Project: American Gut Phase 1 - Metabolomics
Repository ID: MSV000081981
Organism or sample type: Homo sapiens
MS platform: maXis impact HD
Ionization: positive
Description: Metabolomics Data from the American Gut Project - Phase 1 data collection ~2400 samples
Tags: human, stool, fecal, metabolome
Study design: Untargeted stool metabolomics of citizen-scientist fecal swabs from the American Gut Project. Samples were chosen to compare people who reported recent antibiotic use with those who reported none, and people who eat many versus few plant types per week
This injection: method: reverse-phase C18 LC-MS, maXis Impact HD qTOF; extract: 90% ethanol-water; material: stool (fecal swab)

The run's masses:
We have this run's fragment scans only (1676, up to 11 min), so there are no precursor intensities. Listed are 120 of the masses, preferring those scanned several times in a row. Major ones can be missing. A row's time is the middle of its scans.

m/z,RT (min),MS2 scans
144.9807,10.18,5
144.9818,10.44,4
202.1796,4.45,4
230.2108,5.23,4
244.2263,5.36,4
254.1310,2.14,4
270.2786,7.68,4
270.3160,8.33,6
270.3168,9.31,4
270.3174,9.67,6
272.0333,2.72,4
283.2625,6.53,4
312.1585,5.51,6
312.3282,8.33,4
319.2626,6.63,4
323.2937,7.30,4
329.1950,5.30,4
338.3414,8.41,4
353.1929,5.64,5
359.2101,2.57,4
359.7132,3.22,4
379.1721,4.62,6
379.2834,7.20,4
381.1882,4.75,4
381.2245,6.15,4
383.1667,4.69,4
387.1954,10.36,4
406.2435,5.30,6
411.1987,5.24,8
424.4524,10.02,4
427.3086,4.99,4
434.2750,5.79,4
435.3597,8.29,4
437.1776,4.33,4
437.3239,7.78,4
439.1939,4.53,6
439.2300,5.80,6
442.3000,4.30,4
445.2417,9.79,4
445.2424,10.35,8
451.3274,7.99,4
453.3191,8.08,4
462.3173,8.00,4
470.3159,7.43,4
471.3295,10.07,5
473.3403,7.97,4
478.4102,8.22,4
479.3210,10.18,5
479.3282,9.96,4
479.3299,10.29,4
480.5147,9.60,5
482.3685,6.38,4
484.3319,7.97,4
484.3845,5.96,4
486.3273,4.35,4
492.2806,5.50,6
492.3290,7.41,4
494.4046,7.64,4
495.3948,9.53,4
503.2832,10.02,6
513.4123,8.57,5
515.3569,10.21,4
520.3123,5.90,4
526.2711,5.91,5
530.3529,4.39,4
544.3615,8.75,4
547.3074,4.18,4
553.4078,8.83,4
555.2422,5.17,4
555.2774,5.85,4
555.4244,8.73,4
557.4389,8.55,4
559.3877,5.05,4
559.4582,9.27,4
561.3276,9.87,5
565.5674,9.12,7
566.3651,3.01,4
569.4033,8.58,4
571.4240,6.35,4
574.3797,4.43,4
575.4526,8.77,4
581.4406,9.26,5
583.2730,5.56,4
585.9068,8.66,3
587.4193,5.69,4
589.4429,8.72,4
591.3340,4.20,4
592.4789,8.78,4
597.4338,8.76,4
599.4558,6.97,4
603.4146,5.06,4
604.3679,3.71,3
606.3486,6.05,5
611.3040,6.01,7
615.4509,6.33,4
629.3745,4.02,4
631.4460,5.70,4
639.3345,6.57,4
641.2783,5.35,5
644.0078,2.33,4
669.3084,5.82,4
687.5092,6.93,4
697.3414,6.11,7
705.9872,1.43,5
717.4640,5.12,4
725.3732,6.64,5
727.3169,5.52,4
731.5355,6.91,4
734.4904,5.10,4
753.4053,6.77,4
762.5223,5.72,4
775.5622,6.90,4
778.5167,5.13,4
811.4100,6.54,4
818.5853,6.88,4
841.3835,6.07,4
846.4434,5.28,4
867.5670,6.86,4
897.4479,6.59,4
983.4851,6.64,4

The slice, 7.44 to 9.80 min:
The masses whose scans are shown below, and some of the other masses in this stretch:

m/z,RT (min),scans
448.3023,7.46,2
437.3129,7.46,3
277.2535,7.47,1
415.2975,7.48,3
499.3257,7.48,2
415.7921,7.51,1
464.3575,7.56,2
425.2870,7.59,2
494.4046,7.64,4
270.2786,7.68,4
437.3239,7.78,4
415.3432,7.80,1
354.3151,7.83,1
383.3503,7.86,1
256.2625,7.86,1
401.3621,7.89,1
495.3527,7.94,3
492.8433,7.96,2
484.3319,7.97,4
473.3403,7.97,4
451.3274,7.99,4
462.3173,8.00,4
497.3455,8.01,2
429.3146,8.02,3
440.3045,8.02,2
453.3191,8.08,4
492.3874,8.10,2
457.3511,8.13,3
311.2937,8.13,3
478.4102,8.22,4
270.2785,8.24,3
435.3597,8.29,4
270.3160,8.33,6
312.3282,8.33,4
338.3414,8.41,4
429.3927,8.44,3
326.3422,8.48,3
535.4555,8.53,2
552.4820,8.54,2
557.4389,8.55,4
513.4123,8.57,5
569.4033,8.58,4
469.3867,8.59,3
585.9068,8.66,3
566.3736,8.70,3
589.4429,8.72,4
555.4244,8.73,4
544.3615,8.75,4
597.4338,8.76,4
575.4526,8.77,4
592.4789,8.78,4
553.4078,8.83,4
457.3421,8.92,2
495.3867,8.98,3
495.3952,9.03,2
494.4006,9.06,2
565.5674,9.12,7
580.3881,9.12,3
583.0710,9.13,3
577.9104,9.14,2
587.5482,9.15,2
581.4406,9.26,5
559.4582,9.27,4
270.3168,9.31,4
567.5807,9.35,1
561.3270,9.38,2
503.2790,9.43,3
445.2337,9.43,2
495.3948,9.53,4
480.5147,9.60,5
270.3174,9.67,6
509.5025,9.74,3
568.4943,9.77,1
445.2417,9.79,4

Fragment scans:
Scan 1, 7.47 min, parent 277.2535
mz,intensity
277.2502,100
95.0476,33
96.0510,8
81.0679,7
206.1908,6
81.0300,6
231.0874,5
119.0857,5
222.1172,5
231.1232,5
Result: The ion is C19H33O+. A better scan would help confirm this.

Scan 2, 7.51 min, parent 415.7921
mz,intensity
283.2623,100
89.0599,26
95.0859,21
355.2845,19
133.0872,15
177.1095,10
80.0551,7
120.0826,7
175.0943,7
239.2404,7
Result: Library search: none. Formula: undetermined. Fragments with one fitting formula: 95.0859 C7H11+, 89.0599 C4H9O2+. Commonly read as 89.0599 (polyethylene glycol unit), though other structures fit.

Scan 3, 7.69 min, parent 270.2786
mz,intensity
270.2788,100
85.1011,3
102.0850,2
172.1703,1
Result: The ion is C17H36NO+. Confidence 0.97.
Assigned peaks: m/z 85.1011 C6H13+; m/z 172.1703 C10H22NO+ (C7H14 lost); m/z 270.2788 precursor

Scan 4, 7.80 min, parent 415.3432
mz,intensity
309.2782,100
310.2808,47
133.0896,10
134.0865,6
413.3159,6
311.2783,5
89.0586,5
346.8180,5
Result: Tentatively 2-[2-(2-hydroxyethoxy)ethoxy]ethyl (Z)-octadec-9-enoate, CCCCCCCCC=CCCCCCCCC(=O)OCCOCCOCCO or a related isomer (C24H46O5, [M+H]+). Confidence 0.51. Likely class: Fatty Acyls.
Assigned peaks: m/z 309.2782 C20H37O2+

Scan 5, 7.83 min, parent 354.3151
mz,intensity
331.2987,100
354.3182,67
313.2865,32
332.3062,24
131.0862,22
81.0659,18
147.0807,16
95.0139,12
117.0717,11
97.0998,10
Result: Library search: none. Formula: undetermined. Fragments with one fitting formula: 131.0862 C10H11+.

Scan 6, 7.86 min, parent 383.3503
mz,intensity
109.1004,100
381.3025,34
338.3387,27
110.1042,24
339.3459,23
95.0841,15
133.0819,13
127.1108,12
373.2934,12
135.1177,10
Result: The ion is C24H47O3+. A better scan would help confirm this.

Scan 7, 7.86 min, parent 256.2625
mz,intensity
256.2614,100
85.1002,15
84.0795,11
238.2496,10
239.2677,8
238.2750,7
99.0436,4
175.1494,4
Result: Tentative composition C16H34NO+.

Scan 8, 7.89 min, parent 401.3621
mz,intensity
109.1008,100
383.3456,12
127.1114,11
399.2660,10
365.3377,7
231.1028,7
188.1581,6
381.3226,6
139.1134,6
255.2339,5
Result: Tentative composition C24H49O4+. Another ion of the same compound would help confirm this. Confidence 0.90.
Assigned peaks: m/z 109.1008 C8H13+; m/z 127.1114 C8H15O+

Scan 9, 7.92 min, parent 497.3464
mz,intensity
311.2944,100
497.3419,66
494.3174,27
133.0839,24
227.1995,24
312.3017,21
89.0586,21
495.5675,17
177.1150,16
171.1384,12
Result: Tentative composition C26H50NaO7+. Confidence 0.57.
Assigned peaks: m/z 171.1384 C10H19O2+; m/z 227.1995 C14H27O2+; m/z 311.2944 C20H39O2+; m/z 497.3419 precursor

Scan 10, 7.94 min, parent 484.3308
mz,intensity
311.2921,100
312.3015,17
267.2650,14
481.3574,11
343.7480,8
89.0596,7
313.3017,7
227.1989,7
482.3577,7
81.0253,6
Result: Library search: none. Formula: undetermined. Fragments with one fitting formula: 89.0596 C4H9O2+.

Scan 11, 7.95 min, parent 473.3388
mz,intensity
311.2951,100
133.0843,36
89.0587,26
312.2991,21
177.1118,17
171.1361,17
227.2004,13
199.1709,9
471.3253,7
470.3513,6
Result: Tentatively Phylloquinone, CC(=CCC1=C(C)C(=O)c2ccccc2C1=O)CCCC(C)CCCC(C)CCCC(C)C or a related isomer (C31H46O2, [M+Na]+). A better scan would help confirm this. Confidence 0.54.
Assigned peaks: m/z 227.2004 C14H27O2+; m/z 311.2951 C20H39O2+

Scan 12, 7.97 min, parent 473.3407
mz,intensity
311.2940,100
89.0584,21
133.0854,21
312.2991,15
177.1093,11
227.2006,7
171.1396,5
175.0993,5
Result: Likely Phylloquinone, CC(=CCC1=C(C)C(=O)c2ccccc2C1=O)CCCC(C)CCCC(C)CCCC(C)C or a close isomer (C31H46O2, [M+Na]+). A better scan would help confirm this. Confidence 0.70.
Assigned peaks: m/z 227.2006 C14H27O2+; m/z 311.2940 C20H39O2+
Structure candidates for C31H46O2 [M+Na]+, most likely first: Phylloquinone, CC(=CCC1=C(C)C(=O)c2ccccc2C1=O)CCCC(C)CCCC(C)CCCC(C)C (0.36); none of these (0.64)

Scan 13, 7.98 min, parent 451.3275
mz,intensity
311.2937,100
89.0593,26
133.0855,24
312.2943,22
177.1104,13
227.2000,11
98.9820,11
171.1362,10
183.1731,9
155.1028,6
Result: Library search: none. Ranked ion formulas (unconfirmed): C23H47O8+ 0.21. Fragments with one fitting formula: 89.0593 C4H9O2+. Commonly read as 89.0593 (polyethylene glycol unit), though other structures fit.

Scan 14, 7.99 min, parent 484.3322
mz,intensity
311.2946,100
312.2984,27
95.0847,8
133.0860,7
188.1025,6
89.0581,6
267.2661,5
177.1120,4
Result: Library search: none. Formula: undetermined. Fragments with one fitting formula: 133.0860 C6H13O3+, 95.0847 C7H11+.

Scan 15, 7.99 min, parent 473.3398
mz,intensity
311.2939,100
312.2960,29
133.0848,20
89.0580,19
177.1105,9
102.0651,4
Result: Tentatively Phylloquinone, CC(=CCC1=C(C)C(=O)c2ccccc2C1=O)CCCC(C)CCCC(C)CCCC(C)C or a related isomer (C31H46O2, [M+Na]+). A better scan would help confirm this. Confidence 0.70.
Assigned peaks: m/z 311.2939 C20H39O2+
Structure candidates for C31H46O2 [M+Na]+, most likely first: Phylloquinone, CC(=CCC1=C(C)C(=O)c2ccccc2C1=O)CCCC(C)CCCC(C)CCCC(C)C (0.37); Cc1c2c(c3ccccc3c1O)OC(C)(CCCC(C)CCCC(C)CCCC(C)C)C=C2 (0.03); none of these (0.60)

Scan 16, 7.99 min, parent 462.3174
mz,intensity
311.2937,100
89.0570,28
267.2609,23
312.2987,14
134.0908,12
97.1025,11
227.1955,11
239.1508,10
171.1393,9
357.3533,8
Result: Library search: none. Formula: undetermined.

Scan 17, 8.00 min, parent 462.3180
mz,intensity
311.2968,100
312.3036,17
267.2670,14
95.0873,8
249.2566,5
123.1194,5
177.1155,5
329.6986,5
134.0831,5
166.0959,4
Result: Tentative composition C27H44NO5+. A better scan would help confirm this.

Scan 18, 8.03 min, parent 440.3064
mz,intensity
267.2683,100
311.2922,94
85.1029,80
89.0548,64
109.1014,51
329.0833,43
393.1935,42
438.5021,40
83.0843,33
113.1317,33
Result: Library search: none. Formula: undetermined. Fragments with one fitting formula: 113.1317 C8H17+, 109.1014 C8H13+.

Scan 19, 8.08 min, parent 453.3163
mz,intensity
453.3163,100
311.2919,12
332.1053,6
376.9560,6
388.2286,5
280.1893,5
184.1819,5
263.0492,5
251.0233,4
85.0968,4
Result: Tentative composition C24H46NaO6+. A better scan would help confirm this.

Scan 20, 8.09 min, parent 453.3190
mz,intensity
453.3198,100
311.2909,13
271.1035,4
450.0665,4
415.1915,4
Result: Tentative composition C24H46NaO6+. Another ion of the same compound would help confirm this.

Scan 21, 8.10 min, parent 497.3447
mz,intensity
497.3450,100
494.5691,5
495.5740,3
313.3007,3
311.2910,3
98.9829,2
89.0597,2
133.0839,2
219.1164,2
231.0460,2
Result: Tentative composition C26H50NaO7+. Another ion of the same compound would help confirm this.

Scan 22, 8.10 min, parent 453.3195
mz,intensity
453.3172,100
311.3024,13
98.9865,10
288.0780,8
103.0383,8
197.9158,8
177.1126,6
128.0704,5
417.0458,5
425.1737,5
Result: Tentative composition C26H45O6+. A better scan would help confirm this.

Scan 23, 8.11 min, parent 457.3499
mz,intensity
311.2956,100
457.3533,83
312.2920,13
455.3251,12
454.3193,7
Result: Tentative composition C26H49O6+. A better scan would help confirm this. Confidence 0.85.
Assigned peaks: m/z 311.2956 C20H39O2+; m/z 457.3533 precursor

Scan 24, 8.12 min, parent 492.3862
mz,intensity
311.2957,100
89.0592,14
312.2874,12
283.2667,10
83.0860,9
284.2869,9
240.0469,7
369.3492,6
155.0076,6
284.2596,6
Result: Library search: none. Ranked ion formulas (unconfirmed): C30H54NO2S+ 0.65. Top candidate: [M+H]+ of C30H53NO2S. Assuming C30H54NO2S+: peaks explained: 369.3492 C27H45+, 312.2874 C19H38NO2+, 311.2957 C20H39O2+, 284.2596 C17H34NO2+, 83.0860 C6H11+.

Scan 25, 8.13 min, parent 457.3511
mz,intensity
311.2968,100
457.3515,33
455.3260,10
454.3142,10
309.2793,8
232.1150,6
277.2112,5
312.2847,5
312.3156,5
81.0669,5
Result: Tentative composition C26H49O6+. A better scan would help confirm this.

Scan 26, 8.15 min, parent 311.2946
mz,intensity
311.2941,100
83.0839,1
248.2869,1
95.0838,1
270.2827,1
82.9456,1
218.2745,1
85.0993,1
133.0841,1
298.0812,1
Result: Tentative composition C20H39O2+.

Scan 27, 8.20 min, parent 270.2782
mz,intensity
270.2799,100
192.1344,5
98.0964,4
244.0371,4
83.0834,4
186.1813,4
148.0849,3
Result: The ion is C17H36NO+. A better scan would help confirm this.

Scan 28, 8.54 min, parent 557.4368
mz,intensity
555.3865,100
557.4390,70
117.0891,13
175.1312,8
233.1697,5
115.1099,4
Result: Tentative composition C30H62NaO7+. Another ion of the same compound would help confirm this. Much of the strong signal is not assigned to this ion.

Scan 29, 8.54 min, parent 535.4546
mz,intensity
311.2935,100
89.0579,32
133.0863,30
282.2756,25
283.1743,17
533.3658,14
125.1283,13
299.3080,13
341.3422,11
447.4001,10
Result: Tentative composition C30H63O7+. A better scan would help confirm this. Much of the strong signal is not assigned to this ion.

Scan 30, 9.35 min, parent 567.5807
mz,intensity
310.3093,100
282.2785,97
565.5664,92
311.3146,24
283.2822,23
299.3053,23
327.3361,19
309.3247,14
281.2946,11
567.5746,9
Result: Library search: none. Ranked ion formulas (unconfirmed): C36H75N2O2+ 0.45.

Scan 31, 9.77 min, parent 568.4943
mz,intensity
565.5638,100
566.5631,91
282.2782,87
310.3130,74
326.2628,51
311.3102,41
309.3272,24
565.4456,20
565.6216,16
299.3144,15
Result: Tentative composition C34H66NO5+. Much of the strong signal is not assigned to this ion.

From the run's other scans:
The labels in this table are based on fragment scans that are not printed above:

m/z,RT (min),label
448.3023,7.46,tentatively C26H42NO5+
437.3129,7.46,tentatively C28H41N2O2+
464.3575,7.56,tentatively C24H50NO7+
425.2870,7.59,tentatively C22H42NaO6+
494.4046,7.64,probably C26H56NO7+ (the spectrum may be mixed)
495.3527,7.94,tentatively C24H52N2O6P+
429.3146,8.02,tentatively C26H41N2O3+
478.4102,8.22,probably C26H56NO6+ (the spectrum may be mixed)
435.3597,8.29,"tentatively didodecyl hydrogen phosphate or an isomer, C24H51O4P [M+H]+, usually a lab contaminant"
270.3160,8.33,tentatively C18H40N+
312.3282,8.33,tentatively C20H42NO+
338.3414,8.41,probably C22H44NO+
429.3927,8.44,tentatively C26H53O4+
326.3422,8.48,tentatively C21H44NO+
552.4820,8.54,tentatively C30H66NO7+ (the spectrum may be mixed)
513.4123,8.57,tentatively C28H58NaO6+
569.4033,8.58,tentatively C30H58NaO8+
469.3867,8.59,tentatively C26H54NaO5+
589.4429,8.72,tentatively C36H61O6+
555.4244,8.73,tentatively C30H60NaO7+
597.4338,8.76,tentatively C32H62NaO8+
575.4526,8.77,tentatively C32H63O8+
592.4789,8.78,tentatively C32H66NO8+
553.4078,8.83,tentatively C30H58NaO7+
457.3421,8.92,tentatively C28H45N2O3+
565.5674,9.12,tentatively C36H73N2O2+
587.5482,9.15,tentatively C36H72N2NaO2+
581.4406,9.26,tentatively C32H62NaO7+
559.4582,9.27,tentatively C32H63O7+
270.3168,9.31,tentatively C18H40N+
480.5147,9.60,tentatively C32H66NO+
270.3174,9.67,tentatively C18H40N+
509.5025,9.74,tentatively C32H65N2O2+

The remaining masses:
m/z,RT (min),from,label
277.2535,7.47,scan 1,probably C19H33O+
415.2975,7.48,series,"probably an ethoxylated polymer, in a series with steps of C2H4O"
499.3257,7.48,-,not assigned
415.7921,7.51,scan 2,not assigned
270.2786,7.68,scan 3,C17H36NO+
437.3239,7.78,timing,"probably [M+Na]+ of the molecule that gives 415.3432 (C24H46O5), usually a lab contaminant"
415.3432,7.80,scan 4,"tentatively 2-[2-(2-hydroxyethoxy)ethoxy]ethyl (Z)-octadec-9-enoate or an isomer, C24H46O5 [M+H]+, usually a lab contaminant"
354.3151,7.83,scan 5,not assigned
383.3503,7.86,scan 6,probably C24H47O3+
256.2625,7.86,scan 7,tentatively C16H34NO+
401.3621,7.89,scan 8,tentatively C24H49O4+
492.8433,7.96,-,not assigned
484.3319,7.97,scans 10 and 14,not assigned
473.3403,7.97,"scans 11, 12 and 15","likely Phylloquinone or an isomer, C31H46O2 [M+Na]+"
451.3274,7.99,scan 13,not assigned
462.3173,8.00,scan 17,tentatively C27H44NO5+
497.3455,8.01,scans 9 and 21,tentatively C26H50NaO7+
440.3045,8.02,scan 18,not assigned
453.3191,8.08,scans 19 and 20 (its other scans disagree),tentatively C24H46NaO6+
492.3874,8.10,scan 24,not assigned
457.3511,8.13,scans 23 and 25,tentatively C26H49O6+
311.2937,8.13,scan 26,tentatively C20H39O2+
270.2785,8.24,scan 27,probably C17H36NO+
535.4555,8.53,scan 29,tentatively C30H63O7+ (the spectrum may be mixed)
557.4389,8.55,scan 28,tentatively C30H62NaO7+ (the spectrum may be mixed)
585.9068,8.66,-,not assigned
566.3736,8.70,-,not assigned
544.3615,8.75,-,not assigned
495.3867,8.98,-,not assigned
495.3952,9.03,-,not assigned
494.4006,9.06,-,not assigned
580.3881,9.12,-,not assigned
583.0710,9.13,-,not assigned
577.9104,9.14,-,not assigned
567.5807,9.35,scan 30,not assigned
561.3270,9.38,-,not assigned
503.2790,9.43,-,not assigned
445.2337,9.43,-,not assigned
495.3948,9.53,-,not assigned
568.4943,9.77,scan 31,tentatively C34H66NO5+ (the spectrum may be mixed)
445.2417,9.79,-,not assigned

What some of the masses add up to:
- At 7.80 min, 2 masses probably come from one molecule, tentatively 2-[2-(2-hydroxyethoxy)ethoxy]ethyl (Z)-octadec-9-enoate or an isomer (C24H46O5), usually a lab contaminant: 415.3432 [M+H]+ and 437.3239 [M+Na]+.